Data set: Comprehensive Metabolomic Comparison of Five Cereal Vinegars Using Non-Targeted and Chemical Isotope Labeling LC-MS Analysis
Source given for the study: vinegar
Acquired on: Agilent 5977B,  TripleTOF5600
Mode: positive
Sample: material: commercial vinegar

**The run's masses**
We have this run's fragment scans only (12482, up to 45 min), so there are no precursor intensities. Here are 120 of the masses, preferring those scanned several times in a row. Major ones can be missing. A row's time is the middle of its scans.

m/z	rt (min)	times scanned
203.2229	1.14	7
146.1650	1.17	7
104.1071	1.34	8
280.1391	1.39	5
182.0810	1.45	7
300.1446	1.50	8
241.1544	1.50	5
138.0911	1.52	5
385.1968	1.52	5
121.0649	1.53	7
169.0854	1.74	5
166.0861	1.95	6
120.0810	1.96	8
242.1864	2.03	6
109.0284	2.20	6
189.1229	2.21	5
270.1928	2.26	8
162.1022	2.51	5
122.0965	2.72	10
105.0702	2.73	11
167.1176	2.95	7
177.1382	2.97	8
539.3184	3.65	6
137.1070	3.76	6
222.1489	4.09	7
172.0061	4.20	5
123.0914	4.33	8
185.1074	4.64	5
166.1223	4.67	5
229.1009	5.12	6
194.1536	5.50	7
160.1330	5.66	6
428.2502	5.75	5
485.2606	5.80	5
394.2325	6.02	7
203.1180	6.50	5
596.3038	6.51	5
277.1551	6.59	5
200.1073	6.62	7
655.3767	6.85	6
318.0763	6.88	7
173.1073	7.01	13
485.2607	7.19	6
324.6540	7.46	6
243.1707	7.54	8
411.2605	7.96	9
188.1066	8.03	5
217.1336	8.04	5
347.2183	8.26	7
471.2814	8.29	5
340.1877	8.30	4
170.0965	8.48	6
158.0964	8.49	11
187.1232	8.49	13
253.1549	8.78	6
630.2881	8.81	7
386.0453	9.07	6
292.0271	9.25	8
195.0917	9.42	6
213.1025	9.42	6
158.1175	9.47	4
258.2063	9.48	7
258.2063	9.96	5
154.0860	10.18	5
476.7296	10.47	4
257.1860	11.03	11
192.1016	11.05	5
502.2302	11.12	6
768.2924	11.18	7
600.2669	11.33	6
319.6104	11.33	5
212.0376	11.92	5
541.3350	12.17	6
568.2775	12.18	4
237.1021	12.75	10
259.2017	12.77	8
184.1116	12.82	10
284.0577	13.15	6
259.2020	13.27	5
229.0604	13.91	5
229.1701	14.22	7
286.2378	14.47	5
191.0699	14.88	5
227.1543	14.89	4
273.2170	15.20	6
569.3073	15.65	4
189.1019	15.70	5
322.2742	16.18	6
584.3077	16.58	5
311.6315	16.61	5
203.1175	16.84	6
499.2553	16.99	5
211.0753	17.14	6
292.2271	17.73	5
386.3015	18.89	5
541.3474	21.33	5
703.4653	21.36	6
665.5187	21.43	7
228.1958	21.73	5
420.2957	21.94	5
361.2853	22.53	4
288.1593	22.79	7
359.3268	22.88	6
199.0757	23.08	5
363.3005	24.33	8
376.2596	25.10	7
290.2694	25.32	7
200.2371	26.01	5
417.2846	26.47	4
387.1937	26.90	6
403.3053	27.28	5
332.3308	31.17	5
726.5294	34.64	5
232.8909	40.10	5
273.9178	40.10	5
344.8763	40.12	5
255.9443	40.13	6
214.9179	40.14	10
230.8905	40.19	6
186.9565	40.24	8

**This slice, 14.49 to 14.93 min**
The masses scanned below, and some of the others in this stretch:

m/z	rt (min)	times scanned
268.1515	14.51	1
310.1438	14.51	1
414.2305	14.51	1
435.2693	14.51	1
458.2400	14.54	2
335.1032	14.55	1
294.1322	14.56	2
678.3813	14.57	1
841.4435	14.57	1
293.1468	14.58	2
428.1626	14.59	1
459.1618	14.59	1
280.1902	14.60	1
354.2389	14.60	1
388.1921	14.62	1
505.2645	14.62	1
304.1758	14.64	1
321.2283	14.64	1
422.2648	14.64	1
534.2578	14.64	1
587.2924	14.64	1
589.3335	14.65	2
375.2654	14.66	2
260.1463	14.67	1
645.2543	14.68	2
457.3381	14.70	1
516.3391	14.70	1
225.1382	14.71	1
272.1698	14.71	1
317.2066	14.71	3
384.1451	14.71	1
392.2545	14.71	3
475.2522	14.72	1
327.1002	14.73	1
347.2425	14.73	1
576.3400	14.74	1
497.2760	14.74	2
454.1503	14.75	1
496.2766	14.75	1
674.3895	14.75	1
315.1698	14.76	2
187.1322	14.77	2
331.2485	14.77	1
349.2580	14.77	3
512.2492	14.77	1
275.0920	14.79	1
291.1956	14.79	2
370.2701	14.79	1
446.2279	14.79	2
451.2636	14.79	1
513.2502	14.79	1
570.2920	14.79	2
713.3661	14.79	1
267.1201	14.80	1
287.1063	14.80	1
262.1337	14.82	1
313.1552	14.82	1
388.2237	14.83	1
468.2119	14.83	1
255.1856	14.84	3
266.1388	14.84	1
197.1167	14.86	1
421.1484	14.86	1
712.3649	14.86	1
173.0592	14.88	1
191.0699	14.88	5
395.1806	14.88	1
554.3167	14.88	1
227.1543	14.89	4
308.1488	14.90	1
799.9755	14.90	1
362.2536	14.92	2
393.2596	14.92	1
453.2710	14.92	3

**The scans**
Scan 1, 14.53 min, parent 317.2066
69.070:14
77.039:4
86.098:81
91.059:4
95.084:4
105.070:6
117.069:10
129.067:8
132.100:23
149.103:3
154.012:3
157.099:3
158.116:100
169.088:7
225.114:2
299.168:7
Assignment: Ion C15H29N2O5+, likely [M+H]+ of C15H28N2O5; structure open.

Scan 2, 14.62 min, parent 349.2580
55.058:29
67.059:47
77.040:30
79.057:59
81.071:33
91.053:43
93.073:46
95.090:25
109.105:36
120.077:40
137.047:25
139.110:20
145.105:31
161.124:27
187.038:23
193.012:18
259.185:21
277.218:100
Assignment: Small ions: 81.071 C6H9+, 77.040 C6H5+. Formula: undetermined. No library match.

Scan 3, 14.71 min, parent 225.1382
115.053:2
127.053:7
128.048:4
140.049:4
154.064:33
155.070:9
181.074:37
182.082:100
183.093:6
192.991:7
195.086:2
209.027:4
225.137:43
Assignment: Ion formula probably C15H17N2+. The call may need more than this one scan.

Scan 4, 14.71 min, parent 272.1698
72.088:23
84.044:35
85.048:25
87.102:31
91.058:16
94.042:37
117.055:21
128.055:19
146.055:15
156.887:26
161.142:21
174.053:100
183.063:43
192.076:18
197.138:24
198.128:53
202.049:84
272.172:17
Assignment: Losses from the precursor: C2H5NO2 to 197.138. Small ions: 84.044 C4H6NO+. Often a marker: 84.044 (glutamate or glutamine fragment); isomers are possible. Formula: undetermined. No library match.

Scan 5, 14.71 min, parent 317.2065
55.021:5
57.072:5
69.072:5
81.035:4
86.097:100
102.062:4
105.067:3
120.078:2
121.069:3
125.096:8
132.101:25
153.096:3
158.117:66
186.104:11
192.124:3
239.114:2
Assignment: Ion C15H29N2O5+, likely [M+H]+ of C15H28N2O5; structure open. (p = 0.96). Likely class: Carboxylic acids and derivatives.
Fragment ions: 186.104 C13H14O+•; 158.117 C8H16NO2+; 125.096 C8H13O+; 86.097 C5H12N+

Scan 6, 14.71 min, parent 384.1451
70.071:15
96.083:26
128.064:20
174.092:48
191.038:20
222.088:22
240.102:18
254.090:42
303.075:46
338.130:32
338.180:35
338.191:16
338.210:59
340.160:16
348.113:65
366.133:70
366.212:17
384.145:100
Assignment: Ion formula probably C22H18N5O2+.

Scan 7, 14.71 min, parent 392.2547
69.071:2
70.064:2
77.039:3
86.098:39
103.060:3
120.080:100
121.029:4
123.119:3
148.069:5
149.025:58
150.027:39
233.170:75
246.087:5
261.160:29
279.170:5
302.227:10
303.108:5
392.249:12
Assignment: Ion C21H34N3O4+, likely [M+H]+ of C21H33N3O4; structure open. (p = 0.92). Likely class: Polypeptides. A better scan would help confirm this.
Possible structures for C21H33N3O4 [M+H]+ (probability): 0.04 Phe-Leu-Ile, CCC(C)C(NC(=O)C(CC(C)C)NC(=O)C(N)Cc1ccccc1)C(=O)O; 0.04 Phe-Ile-Leu, CCC(C)C(NC(=O)C(N)Cc1ccccc1)C(=O)NC(CC(C)C)C(=O)O; 0.03 Ile-Phe-Ile, CCC(C)C(N)C(=O)NC(Cc1ccccc1)C(=O)NC(C(=O)O)C(C)CC; 0.03 Leu-Phe-Leu, CC(C)CC(N)C(=O)NC(Cc1ccccc1)C(=O)NC(CC(C)C)C(=O)O; 0.86 not listed
Fragment ions: 302.227 C20H30O2+•; 279.170 C15H23N2O3+; 261.160 C15H21N2O2+; 149.025 C8H5O3+; 121.029 C7H5O2+; 120.080 C8H10N+

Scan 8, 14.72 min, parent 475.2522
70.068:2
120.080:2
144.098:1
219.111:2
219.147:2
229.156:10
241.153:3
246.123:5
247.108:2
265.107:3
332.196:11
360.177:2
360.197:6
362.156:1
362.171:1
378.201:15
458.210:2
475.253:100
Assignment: Ion formula probably C22H36N4NaO6+. (p = 0.51).
Fragment ions: 475.253 C22H36N4NaO6+ precursor; 247.108 C13H15N2O3+; 120.080 C8H10N+

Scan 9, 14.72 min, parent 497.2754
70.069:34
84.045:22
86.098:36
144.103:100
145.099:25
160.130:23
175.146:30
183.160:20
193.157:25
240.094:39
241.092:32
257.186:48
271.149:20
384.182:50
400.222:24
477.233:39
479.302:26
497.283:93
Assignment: Small ions: 144.103 C7H14NO2+, 84.045 C4H6NO+. Often a marker: 84.045 (glutamate or glutamine fragment); isomers are possible. Formula: undetermined. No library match.

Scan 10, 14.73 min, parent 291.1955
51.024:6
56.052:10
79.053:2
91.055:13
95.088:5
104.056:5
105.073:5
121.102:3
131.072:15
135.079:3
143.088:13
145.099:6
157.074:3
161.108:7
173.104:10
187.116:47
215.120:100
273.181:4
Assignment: Ion formula probably C18H27O3+. Some main peaks are unassigned, so the spectrum may be mixed.

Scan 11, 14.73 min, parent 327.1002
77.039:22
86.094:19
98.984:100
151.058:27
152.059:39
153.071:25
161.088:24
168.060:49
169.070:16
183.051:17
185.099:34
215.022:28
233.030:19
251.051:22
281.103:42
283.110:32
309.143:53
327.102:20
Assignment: Losses from the precursor: CO2 to 283.110. Small ions: 77.039 C6H5+. Formula: undetermined. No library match.

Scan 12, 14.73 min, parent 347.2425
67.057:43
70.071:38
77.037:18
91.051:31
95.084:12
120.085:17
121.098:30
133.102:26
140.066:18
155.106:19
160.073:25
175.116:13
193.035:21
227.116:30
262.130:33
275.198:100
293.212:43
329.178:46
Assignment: Ion C18H35O6+, likely [M+H]+ of C18H34O6; structure open.

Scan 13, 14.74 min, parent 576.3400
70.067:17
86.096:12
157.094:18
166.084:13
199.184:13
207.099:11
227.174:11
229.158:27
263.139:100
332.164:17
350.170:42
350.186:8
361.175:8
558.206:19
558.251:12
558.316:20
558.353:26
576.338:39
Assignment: Ion C29H46N5O7+, likely [M+H]+ of C29H45N5O7; structure open. (p = 0.93). Likely class: Polypeptides.
Fragment ions: 576.338 C29H46N5O7+ precursor; 332.164 C19H24O5+•; 263.139 C14H19N2O3+; 229.158 C14H19N3+•; 207.099 C7H15N2O5+; 86.096 C5H12N+

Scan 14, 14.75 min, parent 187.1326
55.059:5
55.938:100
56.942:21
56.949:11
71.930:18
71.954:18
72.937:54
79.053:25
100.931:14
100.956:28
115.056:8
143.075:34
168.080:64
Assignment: Ion formula probably C10H19O3+. Some main peaks are unassigned, so the spectrum may be mixed.

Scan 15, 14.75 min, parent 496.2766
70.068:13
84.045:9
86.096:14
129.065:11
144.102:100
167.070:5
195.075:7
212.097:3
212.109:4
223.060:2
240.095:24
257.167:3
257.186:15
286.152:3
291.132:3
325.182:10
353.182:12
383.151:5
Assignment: Small ions: 86.096 C5H12N+, 84.045 C4H6NO+. Formula: undetermined. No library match.

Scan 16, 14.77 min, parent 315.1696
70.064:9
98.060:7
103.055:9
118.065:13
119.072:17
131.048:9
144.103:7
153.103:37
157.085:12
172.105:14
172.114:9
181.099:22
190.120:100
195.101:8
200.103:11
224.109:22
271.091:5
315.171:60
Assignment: Small ions: 144.103 C7H14NO2+, 103.055 C8H7+. Formula: undetermined. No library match.

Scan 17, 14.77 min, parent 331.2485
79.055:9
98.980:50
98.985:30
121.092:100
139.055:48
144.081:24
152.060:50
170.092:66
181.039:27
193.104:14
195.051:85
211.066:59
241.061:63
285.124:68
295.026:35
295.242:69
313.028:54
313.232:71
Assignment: Small ions: 144.081 C10H10N+, 79.055 C6H7+. Formula: undetermined. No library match.

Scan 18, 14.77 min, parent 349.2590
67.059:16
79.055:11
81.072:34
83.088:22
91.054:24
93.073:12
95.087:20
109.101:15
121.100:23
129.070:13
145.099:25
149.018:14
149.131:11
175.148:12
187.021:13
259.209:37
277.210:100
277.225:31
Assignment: Ion formula probably C18H37O6+. The call may need more than this one scan. Some main peaks are unassigned, so the spectrum may be mixed.

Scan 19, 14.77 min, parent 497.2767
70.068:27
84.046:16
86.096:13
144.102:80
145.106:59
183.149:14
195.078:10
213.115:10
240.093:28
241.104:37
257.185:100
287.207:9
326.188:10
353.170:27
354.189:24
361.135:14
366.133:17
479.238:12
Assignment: Small ions: 86.096 C5H12N+, 84.046 C4H6NO+. Often a marker: 84.046 (glutamate or glutamine fragment); isomers are possible. Formula: undetermined. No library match.

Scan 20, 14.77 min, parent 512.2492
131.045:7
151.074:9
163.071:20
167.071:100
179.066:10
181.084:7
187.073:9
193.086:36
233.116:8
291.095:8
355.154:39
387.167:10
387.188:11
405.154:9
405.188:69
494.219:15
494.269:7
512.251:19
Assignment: Ion formula probably C25H38NO10+. (p = 0.55).
Fragment ions: 512.251 C25H38NO10+ precursor; 494.219 C25H34O10+•; 387.188 C18H29NO8+•; 387.167 C18H27O9+; 233.116 C14H17O3+; 193.086 C11H13O3+; 167.071 C9H11O3+

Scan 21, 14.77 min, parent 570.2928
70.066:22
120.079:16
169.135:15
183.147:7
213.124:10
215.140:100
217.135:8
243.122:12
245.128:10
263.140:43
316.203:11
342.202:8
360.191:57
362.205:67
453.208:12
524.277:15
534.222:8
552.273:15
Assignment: Small ions: 169.135 C9H17N2O+, 70.066 C4H8N+. Often a marker: 70.066 (proline immonium); isomers are possible. Formula: undetermined. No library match.

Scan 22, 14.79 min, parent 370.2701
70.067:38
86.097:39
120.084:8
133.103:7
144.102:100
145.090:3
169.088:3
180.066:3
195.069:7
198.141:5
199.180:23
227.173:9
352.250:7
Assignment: Ion C19H36N3O4+, likely [M+H]+ of C19H35N3O4; structure open. (p = 0.94). Likely class: Carboxylic acids and derivatives.
Possible structures for C19H35N3O4 [M+H]+ (probability): 0.10 CCOC(=O)C1CCCN1C(=O)C(NC(=O)C(N)C(C)CC)C(C)CC (in silico); 0.90 not listed
Fragment ions: 199.180 C11H23N2O+; 144.102 C7H14NO2+; 86.097 C5H12N+

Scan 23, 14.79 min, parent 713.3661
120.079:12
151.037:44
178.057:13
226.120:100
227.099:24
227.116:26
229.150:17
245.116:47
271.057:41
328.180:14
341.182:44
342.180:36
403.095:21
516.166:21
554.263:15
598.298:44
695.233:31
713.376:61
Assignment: Formula: undetermined. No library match.

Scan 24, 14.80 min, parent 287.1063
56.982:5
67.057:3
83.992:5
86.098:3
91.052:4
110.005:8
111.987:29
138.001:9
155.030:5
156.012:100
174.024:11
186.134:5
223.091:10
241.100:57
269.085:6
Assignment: Ion C12H19N2O4S+, likely [M+H]+ of C12H18N2O4S; structure open. (p = 0.95). Likely class: Carboxylic acids and derivatives.
Fragment ions: 241.100 C11H17N2O2S+; 223.091 C11H15N2OS+; 174.024 C6H8NO3S+; 156.012 C6H6NO2S+; 138.001 C6H4NOS+; 110.005 C5H4NS+; 83.992 C3H2NS+

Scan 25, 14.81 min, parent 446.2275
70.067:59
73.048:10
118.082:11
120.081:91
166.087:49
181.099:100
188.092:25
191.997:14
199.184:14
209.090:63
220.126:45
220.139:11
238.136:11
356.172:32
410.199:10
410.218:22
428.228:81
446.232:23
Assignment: Small ions: 120.081 C8H10N+. Often a marker: 120.081 (phenylalanine immonium); isomers are possible. Formula: undetermined. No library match.

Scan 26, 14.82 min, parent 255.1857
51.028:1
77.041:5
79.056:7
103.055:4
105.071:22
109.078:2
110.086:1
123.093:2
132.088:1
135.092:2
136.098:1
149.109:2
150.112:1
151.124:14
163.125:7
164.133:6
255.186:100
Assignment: Small ions: 151.124 C9H15N2+, 123.093 C7H11N2+, 105.071 C8H9+, 103.055 C8H7+. Formula: undetermined. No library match.

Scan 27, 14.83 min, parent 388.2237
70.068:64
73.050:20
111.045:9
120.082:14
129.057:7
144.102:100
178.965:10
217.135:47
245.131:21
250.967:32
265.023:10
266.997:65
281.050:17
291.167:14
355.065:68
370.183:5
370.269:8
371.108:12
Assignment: Ion C21H30N3O4+, likely [M+H]+ of C21H29N3O4; structure open. Some main peaks are unassigned, so the spectrum may be mixed.

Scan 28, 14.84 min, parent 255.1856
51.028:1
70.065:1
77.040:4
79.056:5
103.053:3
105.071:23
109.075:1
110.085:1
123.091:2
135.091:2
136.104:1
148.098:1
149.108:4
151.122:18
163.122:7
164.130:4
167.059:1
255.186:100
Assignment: The ion is C17H23N2+. (p = 0.99).
Fragment ions: 255.186 C17H23N2+ precursor; 164.130 C10H16N2+•; 151.122 C9H15N2+; 149.108 C9H13N2+; 135.091 C8H11N2+; 123.091 C7H11N2+; 105.071 C8H9+; 79.056 C6H7+

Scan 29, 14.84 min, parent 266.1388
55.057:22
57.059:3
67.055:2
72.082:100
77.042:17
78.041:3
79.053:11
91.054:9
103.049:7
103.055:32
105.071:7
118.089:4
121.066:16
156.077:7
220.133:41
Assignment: The ion is C14H20NO4+. (p = 1.00). Likely class: Carboxylic acids and derivatives.
Fragment ions: 220.133 C13H18NO2+; 121.066 C8H9O+; 105.071 C8H9+; 103.055 C8H7+; 91.054 C7H7+; 72.082 C4H10N+

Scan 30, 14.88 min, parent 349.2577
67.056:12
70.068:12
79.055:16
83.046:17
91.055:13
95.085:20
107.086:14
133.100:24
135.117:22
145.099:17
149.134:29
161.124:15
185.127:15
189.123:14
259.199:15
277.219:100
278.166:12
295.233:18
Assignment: Ion formula probably C18H37O6+. The call may need more than this one scan.

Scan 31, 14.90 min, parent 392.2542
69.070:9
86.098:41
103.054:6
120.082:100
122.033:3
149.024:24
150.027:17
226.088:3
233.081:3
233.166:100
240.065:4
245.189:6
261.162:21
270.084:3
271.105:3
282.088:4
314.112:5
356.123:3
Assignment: Tentatively Phe-Leu-Ile, CCC(C)C(NC(=O)C(CC(C)C)NC(=O)C(N)Cc1ccccc1)C(=O)O or a related isomer (C21H33N3O4, [M+H]+). (p = 0.52). Likely class: Polypeptides.
Fragment ions: 261.162 C15H21N2O2+; 233.166 C14H21N2O+; 149.024 C8H5O3+; 120.082 C8H10N+; 103.054 C8H7+; 86.098 C5H12N+; 69.070 C5H9+

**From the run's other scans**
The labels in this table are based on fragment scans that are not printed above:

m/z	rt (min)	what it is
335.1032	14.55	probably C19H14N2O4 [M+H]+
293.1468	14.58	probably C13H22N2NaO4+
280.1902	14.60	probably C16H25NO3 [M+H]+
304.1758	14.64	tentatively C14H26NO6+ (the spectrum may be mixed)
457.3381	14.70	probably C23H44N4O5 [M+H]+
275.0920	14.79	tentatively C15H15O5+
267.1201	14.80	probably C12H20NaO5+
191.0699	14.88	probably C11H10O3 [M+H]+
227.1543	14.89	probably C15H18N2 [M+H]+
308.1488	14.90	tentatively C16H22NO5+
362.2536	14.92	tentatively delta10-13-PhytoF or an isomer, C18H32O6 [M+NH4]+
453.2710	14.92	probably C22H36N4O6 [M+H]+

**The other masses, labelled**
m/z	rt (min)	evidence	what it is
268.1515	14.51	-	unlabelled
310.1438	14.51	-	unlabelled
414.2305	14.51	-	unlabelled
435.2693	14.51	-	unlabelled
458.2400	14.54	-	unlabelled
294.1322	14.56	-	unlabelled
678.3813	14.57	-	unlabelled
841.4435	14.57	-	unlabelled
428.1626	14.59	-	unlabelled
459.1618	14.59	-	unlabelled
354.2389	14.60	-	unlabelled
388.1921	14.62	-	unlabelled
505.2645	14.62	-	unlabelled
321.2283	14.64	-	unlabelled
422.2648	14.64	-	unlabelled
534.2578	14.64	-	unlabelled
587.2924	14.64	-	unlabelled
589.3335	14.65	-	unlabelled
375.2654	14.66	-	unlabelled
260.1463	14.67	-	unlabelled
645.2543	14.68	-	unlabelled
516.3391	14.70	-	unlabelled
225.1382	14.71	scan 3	tentatively C15H17N2+
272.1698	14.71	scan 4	unlabelled
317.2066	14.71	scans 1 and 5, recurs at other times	probably C15H28N2O5 [M+H]+ (perhaps background, or a peak's tail)
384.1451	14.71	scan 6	tentatively C22H18N5O2+
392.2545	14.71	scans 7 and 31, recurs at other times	tentatively Phe-Leu-Ile or an isomer, C21H33N3O4 [M+H]+ (perhaps background, or a peak's tail)
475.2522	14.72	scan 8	tentatively C22H36N4NaO6+
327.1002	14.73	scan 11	unlabelled
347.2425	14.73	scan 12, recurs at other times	probably C18H34O6 [M+H]+ (perhaps background, or a peak's tail)
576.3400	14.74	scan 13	probably C29H45N5O7 [M+H]+
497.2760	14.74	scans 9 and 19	unlabelled
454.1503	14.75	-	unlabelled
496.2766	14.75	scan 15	unlabelled
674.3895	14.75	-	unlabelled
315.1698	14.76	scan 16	unlabelled
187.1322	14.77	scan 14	tentatively C10H19O3+ (the spectrum may be mixed)
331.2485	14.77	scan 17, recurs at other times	unlabelled (perhaps background, or a peak's tail)
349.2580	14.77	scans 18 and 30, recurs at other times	tentatively C18H37O6+ (the spectrum may be mixed) (perhaps background, or a peak's tail)
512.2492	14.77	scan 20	tentatively C25H38NO10+
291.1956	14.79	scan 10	tentatively C18H27O3+ (the spectrum may be mixed)
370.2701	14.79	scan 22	probably C19H35N3O4 [M+H]+
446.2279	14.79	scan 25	unlabelled
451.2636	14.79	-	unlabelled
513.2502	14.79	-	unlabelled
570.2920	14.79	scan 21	unlabelled
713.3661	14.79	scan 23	unlabelled
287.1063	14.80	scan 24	probably C12H18N2O4S [M+H]+
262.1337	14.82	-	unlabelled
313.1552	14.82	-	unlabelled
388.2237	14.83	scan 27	probably C21H29N3O4 [M+H]+ (the spectrum may be mixed)
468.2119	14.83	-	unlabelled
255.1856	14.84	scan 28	C17H23N2+
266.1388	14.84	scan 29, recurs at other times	C14H20NO4+ (perhaps background, or a peak's tail)
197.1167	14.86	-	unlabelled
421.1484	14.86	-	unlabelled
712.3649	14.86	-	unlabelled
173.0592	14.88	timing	probably [M+H-H2O]+ of the molecule that gives 191.0699 (C11H10O3)
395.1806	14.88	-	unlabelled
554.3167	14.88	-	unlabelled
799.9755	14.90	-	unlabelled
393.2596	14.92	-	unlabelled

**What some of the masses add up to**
- At 14.88 min, 2 masses probably come from one molecule, C11H10O3: 191.0699 [M+H]+ and 173.0592 [M+H-H2O]+.